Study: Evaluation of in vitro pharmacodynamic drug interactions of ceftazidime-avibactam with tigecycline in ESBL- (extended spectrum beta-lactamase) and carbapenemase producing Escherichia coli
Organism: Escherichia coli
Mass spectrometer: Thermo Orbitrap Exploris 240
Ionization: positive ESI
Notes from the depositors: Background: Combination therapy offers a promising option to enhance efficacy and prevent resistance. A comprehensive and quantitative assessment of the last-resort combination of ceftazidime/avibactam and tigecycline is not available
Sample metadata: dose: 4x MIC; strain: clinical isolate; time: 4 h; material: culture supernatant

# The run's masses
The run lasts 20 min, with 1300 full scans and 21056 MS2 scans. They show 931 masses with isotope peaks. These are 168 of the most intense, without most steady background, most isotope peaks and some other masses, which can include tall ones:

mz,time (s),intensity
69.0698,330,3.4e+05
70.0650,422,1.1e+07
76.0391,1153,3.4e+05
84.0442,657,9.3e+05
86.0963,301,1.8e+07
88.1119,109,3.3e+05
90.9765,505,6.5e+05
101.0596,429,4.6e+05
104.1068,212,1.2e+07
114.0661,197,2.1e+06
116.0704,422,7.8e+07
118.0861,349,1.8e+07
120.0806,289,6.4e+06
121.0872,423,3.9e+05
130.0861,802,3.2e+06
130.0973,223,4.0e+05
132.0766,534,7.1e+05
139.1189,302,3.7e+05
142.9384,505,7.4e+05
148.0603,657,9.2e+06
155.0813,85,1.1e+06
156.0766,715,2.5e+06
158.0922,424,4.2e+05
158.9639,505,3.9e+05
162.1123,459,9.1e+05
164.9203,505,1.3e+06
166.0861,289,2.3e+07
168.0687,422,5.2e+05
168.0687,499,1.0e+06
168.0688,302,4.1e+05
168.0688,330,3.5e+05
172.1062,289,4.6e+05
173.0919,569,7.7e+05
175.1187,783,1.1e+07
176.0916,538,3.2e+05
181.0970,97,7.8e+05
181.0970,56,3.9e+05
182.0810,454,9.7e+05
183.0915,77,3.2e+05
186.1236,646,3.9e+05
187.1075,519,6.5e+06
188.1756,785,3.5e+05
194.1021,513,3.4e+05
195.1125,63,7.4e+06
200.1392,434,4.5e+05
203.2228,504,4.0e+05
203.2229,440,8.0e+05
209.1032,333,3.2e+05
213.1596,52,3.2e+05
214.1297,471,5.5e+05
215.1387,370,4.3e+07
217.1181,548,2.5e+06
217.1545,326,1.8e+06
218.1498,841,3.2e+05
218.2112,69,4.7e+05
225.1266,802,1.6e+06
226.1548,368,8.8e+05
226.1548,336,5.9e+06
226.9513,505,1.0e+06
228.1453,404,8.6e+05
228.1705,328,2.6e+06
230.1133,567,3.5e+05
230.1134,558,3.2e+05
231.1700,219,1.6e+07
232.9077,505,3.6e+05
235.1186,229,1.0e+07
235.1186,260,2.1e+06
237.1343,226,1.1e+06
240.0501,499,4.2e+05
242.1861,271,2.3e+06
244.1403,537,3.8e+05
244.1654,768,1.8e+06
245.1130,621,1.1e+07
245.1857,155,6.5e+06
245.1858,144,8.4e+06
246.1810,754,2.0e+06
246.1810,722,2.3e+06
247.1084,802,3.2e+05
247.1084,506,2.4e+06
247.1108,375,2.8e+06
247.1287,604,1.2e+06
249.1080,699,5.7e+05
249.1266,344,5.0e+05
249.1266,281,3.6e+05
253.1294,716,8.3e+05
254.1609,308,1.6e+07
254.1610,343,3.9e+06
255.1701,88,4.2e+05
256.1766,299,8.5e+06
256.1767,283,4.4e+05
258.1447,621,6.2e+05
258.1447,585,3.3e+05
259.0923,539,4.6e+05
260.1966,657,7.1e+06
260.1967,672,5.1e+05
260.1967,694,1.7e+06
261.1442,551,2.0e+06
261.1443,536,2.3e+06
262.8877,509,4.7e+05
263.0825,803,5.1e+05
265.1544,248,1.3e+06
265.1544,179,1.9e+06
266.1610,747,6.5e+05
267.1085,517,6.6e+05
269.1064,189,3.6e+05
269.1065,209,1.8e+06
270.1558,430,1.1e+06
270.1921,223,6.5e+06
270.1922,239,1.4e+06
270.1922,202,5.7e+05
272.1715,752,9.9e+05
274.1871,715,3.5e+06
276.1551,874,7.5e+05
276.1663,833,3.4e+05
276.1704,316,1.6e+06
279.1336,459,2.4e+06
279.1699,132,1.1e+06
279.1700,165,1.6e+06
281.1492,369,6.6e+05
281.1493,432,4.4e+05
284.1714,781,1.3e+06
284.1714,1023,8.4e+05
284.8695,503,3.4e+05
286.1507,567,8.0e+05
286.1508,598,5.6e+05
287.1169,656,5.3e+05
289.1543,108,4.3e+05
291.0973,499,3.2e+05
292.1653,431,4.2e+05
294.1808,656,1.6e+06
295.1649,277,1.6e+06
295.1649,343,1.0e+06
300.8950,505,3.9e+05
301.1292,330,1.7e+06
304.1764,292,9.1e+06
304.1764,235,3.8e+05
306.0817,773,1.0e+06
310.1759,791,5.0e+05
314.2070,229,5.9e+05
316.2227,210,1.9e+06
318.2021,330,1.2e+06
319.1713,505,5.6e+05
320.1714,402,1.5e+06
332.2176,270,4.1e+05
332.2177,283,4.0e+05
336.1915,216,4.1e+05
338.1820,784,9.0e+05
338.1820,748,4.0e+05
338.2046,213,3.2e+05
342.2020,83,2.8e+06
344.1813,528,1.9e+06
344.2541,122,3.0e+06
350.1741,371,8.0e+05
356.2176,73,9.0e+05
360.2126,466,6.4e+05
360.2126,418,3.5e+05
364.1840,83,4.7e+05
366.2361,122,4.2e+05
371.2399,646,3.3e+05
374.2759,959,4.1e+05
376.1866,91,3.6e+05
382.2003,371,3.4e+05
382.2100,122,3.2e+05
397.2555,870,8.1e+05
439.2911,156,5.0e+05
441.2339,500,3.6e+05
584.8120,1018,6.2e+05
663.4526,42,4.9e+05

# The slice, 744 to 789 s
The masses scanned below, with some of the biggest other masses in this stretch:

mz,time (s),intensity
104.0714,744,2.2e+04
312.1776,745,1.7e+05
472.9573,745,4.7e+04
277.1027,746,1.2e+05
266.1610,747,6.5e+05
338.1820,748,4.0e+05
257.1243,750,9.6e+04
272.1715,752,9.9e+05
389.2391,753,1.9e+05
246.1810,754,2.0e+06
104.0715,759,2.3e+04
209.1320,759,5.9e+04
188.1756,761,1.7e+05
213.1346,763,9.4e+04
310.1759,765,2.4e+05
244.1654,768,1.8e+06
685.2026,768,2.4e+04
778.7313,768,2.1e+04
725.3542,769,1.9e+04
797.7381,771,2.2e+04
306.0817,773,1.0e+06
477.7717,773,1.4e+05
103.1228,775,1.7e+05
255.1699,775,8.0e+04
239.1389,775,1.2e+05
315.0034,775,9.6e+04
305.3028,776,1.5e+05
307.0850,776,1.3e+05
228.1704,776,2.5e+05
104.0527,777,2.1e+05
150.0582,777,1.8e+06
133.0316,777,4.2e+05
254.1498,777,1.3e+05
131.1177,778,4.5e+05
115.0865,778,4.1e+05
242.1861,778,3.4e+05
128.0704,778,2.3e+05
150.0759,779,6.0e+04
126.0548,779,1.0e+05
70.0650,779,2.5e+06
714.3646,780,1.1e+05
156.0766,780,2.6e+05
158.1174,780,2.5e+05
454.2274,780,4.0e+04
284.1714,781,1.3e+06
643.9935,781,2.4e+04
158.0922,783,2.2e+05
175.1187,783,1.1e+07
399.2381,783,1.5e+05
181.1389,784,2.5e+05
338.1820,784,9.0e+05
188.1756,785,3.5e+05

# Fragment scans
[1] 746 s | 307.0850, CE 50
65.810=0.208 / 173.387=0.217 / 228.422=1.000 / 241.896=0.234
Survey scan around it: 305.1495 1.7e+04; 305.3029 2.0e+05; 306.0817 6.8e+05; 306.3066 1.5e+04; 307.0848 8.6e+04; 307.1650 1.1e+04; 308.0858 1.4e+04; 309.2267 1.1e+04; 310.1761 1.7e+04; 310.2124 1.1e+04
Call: The ion is C11H16NO9+. The selected precursor is its M+1 isotope peak.

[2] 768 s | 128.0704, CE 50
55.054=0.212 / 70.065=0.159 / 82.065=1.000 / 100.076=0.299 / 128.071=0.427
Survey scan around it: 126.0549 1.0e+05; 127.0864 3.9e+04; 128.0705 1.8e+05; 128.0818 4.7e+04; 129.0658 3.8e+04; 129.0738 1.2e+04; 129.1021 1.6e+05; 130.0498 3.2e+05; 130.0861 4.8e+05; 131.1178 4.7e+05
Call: The ion is C6H10NO2+.
Possible structures (probability): O=C(O)C1=NCCCC1 as [M+H]+ 31%; Isoguvacine, O=C(O)C1=CCNCC1 as [M+H]+ 7%; O=C(O)C1CCC(O)CN1 as [M+H-H2O]+ 4%; 4-Methylene-proline, C=C1CNC(C(=O)O)C1 as [M+H]+ 4%; none of these 54%
Peak assignments: 128.071 C6H10NO2+ precursor; 100.076 C5H10NO+; 82.065 C5H8N+; 70.065 C4H8N+; 55.054 C4H7+

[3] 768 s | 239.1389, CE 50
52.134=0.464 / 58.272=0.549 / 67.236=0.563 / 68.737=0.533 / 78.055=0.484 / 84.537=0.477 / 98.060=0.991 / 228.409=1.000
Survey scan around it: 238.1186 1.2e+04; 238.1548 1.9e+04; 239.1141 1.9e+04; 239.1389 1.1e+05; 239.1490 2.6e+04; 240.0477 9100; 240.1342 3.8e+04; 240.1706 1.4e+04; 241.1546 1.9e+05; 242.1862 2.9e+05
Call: The ion is C12H19N2O3+. This scan alone may not settle the call. Much of the strong signal is not assigned to this ion.

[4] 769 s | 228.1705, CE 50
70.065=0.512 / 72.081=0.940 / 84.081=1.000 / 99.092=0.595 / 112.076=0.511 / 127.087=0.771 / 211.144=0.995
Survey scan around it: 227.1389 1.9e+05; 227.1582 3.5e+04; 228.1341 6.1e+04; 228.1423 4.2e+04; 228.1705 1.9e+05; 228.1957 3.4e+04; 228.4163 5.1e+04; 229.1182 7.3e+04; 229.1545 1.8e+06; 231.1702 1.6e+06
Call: The ion is C11H22N3O2+.
Peak assignments: 211.144 C11H19N2O2+; 127.087 C6H11N2O+; 112.076 C6H10NO+; 99.092 C5H11N2+; 84.081 C5H10N+; 72.081 C4H10N+; 70.065 C4H8N+

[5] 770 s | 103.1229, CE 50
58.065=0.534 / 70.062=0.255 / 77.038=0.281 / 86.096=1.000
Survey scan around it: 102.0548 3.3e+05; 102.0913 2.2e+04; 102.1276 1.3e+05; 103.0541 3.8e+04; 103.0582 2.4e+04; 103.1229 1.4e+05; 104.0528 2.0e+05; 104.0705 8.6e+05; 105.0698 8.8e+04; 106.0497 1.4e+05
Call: Likely formula C5H14N2 ([M+H]+, ion C5H15N2+).
Possible structures for C5H14N2 [M+H]+ (probability): Dimethylaminopropylamine, CN(C)CCCN 25%; N-Isopropylethylenediamine, CC(C)NCCN 5%; none of these 70%
Peak assignments: 86.096 C5H12N+; 58.065 C3H8N+

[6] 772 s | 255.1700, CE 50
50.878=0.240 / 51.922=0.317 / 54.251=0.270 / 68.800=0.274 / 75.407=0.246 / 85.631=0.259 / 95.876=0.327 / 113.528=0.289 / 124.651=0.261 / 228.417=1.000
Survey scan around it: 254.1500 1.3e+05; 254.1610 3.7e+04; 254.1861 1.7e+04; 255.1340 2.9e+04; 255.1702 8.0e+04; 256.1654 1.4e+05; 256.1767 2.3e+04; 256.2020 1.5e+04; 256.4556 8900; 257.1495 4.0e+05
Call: Best ion formula, uncertain: C13H23N2O3+. This scan alone may not settle the call. Much of the strong signal is not assigned to this ion.

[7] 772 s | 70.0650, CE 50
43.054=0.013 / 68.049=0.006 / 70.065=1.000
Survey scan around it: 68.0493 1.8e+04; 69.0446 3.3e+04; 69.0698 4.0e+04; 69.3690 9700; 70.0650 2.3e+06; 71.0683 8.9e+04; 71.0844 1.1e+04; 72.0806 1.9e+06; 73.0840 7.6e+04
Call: The ion is C4H8N+. Possibly formed in the source.
Peak assignments: 70.065 C4H8N+ precursor; 43.054 C3H7+

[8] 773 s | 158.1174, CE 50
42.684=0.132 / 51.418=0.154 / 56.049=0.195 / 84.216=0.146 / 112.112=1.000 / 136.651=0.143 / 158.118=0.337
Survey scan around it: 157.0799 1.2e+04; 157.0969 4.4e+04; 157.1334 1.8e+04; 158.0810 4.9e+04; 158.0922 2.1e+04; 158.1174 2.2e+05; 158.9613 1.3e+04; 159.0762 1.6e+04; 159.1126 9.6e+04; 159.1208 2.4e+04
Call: Likely formula C8H15NO2 ([M+H]+, ion C8H16NO2+). Likely class: Carboxylic acids and derivatives. This scan alone may not settle the call.
Peak assignments: 158.118 C8H16NO2+ precursor; 112.112 C7H14N+; 56.049 C3H6N+

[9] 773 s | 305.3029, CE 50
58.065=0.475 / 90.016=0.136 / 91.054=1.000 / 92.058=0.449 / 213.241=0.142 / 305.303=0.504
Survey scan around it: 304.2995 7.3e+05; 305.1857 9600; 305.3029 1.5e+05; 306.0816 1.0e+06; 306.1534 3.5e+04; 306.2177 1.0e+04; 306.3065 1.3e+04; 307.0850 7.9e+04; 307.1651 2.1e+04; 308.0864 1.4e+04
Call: [M]+ of C21H38N: Benzododecinium, CCCCCCCCCCCC[N+](C)(C)Cc1ccccc1, or an isomer much like it. Likely class: Benzene and substituted derivatives. The selected precursor is its M+1 isotope peak.

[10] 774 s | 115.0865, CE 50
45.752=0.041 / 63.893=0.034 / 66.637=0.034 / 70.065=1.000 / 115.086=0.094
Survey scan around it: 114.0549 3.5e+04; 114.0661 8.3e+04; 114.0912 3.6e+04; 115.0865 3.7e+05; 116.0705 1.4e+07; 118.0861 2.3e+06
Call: Likely formula C5H10N2O ([M+H]+, ion C5H11N2O+). Likely class: Carboxylic acids and derivatives. This scan alone may not settle the call.
Possible structures (probability): 3-aminopiperidin-2-one, NC1CCCNC1=O as [M+H]+ 33%; Ornithine, NCCCC(N)C(=O)O as [M+H-H2O]+ 15%; none of these 52%
Peak assignments: 115.086 C5H11N2O+ precursor; 70.065 C4H8N+

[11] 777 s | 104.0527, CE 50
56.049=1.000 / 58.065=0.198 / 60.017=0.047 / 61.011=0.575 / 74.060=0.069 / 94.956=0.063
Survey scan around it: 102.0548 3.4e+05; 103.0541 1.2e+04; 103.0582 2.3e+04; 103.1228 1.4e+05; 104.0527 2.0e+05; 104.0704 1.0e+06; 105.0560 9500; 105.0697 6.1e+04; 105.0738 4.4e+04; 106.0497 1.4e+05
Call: Likely formula C4H9NS ([M+H]+, ion C4H10NS+).
Possible structures for C4H9NS [M+H]+ (probability): CSCCC=N (in silico) 17%; 1-(methylsulfanylmethyl)aziridine, CSCN1CC1 10%; N-(methylsulfanylmethyl)ethenamine, C=CNCSC 5%; none of these 68%
Peak assignments: 61.011 C2H5S+; 58.065 C3H8N+; 56.049 C3H6N+

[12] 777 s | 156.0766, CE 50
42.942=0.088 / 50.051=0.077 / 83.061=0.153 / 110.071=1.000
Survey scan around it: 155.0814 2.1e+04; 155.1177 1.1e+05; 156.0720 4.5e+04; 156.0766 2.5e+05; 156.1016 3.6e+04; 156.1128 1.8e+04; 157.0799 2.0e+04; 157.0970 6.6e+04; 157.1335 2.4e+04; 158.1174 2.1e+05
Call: The ion is C6H10N3O2+. Likely class: Carboxylic acids and derivatives. Possibly formed in the source.
Peak assignments: 110.071 C5H8N3+; 83.061 C4H7N2+

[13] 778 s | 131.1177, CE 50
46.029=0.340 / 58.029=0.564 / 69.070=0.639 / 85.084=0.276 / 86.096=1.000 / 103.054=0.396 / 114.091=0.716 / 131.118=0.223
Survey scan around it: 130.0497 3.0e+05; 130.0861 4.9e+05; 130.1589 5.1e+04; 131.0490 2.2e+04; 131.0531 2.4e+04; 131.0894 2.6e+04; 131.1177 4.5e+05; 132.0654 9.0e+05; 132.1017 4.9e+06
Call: Likely formula C6H14N2O ([M+H]+, ion C6H15N2O+). Likely class: Carboxylic acids and derivatives.
Possible structures for C6H14N2O [M+H]+ (probability): N-(5-aminopentyl)formamide, NCCCCCNC=O 45%; none of these 55%
Peak assignments: 131.118 C6H15N2O+ precursor; 114.091 C6H12NO+; 86.096 C5H12N+; 69.070 C5H9+; 58.029 C2H4NO+; 46.029 CH4NO+

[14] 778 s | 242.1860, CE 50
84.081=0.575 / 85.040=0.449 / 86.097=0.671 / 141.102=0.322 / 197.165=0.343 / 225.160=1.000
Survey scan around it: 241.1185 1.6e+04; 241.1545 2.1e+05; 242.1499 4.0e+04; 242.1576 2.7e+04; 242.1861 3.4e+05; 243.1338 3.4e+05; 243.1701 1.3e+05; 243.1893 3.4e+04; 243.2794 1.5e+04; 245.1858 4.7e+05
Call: Likely formula C12H23N3O2 ([M+H]+, ion C12H24N3O2+).
Possible structures for C12H23N3O2 [M+H]+ (probability): 3-(4-aminobutyl)-6-(2-methylpropyl)piperazine-2,5-dione, CC(C)CC1NC(=O)C(CCCCN)NC1=O 34%; 3-(4-aminobutyl)-6-[(2S)-butan-2-yl]piperazine-2,5-dione, CCC(C)C1NC(=O)C(CCCCN)NC1=O (in silico) 12%; none of these 54%
Peak assignments: 225.160 C12H21N2O2+; 197.165 C11H21N2O+; 141.102 C7H13N2O+; 86.097 C5H12N+; 85.040 C3H5N2O+; 84.081 C5H10N+

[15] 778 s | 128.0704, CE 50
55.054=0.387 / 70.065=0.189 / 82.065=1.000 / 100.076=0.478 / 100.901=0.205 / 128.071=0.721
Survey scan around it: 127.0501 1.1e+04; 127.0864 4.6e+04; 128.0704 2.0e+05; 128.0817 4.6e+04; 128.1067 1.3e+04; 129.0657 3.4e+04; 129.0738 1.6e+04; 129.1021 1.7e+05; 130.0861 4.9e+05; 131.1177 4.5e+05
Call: Likely formula C6H9NO2 ([M+H]+, ion C6H10NO2+).
Peak assignments: 128.071 C6H10NO2+ precursor; 100.076 C5H10NO+; 82.065 C5H8N+; 70.065 C4H8N+; 55.054 C4H7+

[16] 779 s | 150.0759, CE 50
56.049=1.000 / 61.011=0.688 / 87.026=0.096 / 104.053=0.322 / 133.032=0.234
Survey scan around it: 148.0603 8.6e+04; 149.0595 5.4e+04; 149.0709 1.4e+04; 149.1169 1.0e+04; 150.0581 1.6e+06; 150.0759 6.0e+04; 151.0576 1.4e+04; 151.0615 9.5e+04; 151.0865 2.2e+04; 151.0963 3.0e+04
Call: Likely formula C5H11NO4 ([M+H]+, ion C5H12NO4+). Much of the strong signal is not assigned to this ion. The spectrum may be mixed.

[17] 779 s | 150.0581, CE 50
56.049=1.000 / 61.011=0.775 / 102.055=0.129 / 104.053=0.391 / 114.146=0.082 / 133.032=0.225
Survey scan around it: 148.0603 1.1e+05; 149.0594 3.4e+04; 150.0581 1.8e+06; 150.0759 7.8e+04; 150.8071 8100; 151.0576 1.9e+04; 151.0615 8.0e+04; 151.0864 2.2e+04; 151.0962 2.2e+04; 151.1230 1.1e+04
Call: Methionine, C5H11NO2S, [M+H]+, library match (level 2). SMILES CSCCC(N)C(=O)O. (Organic acids and derivatives / Carboxylic acids and derivatives).
Peak assignments: 133.032 C5H9O2S+; 104.053 C4H10NS+; 102.055 C4H8NO2+; 61.011 C2H5S+; 56.049 C3H6N+

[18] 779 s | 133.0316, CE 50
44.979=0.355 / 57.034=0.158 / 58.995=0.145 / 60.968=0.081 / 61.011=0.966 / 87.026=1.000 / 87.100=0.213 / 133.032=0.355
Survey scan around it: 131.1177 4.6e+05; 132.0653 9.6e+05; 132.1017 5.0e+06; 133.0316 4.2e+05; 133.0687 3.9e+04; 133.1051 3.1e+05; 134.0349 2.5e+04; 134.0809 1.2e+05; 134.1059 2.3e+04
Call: The ion is C5H9O2S+.
Peak assignments: 133.032 C5H9O2S+ precursor; 87.026 C4H7S+; 61.011 C2H5S+; 58.995 C2H3S+; 57.034 C3H5O+; 44.979 CHS+

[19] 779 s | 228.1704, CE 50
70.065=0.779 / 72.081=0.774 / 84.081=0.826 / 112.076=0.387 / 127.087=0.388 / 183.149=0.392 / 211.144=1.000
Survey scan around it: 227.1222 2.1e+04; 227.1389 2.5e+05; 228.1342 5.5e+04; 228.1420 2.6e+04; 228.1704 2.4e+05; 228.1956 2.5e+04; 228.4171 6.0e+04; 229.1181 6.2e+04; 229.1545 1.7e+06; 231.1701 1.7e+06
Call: The ion is C11H22N3O2+.
Peak assignments: 211.144 C11H19N2O2+; 183.149 C10H19N2O+; 127.087 C6H11N2O+; 112.076 C6H10NO+; 84.081 C5H10N+; 72.081 C4H10N+; 70.065 C4H8N+

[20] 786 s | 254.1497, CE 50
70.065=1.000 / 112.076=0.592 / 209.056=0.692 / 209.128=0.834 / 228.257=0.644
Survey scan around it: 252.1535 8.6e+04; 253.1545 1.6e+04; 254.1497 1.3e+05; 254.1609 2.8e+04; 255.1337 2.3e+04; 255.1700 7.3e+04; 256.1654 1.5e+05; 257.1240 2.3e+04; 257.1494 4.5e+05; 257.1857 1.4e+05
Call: The ion is C12H20N3O3+. Likely class: Carboxylic acids and derivatives. This scan alone may not settle the call.
Peak assignments: 209.128 C11H17N2O2+; 112.076 C6H10NO+; 70.065 C4H8N+

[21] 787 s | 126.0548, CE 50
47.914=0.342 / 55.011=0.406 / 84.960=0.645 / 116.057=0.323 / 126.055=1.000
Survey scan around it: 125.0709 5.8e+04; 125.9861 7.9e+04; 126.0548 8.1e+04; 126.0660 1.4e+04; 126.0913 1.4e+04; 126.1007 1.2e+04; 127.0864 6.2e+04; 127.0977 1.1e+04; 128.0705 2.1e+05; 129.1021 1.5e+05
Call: The ion is C6H8NO2+. This scan alone may not settle the call. Much of the strong signal is not assigned to this ion. The spectrum may be mixed.

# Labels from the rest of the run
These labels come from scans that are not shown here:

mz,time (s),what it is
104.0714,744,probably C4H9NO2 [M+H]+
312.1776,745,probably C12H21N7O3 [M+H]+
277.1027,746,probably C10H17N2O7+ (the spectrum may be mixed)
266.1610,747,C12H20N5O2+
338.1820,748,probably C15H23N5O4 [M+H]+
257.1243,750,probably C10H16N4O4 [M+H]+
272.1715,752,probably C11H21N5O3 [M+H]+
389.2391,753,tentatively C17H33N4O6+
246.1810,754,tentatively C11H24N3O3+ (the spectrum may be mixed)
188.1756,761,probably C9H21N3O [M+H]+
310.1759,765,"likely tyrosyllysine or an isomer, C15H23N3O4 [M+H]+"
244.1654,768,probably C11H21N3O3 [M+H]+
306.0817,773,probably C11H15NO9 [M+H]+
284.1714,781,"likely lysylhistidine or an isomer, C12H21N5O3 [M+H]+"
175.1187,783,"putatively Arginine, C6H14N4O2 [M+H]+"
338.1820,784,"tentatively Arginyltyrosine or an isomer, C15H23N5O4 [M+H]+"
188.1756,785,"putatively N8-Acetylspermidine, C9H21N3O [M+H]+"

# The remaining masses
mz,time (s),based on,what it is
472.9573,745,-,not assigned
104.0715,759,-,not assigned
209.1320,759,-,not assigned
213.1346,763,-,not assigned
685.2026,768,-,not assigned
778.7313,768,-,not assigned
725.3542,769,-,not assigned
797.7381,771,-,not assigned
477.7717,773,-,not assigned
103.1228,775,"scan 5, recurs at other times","probably C5H14N2 [M+H]+ (perhaps background, or a peak's tail)"
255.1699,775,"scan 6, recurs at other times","tentatively C13H23N2O3+ (the spectrum may be mixed) (perhaps background, or a peak's tail)"
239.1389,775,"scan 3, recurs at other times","probably C12H19N2O3+ (the spectrum may be mixed) (perhaps background, or a peak's tail)"
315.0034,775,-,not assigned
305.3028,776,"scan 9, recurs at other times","perhaps an isotope peak of C21H38N+ (perhaps background, or a peak's tail)"
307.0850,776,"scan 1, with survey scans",probably an isotope peak of 306.0817
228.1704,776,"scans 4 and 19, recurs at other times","C11H22N3O2+ (perhaps background, or a peak's tail)"
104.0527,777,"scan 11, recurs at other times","probably C4H9NS [M+H]+ (perhaps background, or a peak's tail)"
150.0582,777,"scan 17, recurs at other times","putatively Methionine, C5H11NO2S [M+H]+ (perhaps background, or a peak's tail)"
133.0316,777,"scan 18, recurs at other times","C5H9O2S+ (perhaps background, or a peak's tail)"
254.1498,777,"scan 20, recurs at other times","probably C12H20N3O3+ (perhaps background, or a peak's tail)"
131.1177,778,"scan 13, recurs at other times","probably C6H14N2O [M+H]+ (perhaps background, or a peak's tail)"
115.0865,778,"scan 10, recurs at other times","probably C5H10N2O [M+H]+ (perhaps background, or a peak's tail)"
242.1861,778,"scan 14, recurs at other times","probably C12H23N3O2 [M+H]+ (perhaps background, or a peak's tail)"
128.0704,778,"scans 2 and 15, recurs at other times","probably C6H9NO2 [M+H]+ (perhaps background, or a peak's tail)"
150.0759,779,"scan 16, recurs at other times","probably C5H11NO4 [M+H]+ (the spectrum may be mixed) (perhaps background, or a peak's tail)"
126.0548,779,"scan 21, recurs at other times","probably C6H8NO2+ (the spectrum may be mixed) (perhaps background, or a peak's tail)"
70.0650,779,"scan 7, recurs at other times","C4H8N+ (perhaps background, or a peak's tail)"
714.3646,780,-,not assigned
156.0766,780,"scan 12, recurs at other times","C6H10N3O2+ (perhaps background, or a peak's tail)"
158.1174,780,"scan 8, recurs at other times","probably C8H15NO2 [M+H]+ (perhaps background, or a peak's tail)"
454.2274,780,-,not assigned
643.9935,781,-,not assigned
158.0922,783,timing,probably [M+H-NH3]+ of the molecule that gives 175.1187 (putatively Arginine)
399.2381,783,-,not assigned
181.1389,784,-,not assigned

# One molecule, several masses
- At 783 s, 2 masses probably come from one molecule, putatively Arginine (C6H14N4O2): 175.1187 [M+H]+ and 158.0922 [M+H-NH3]+.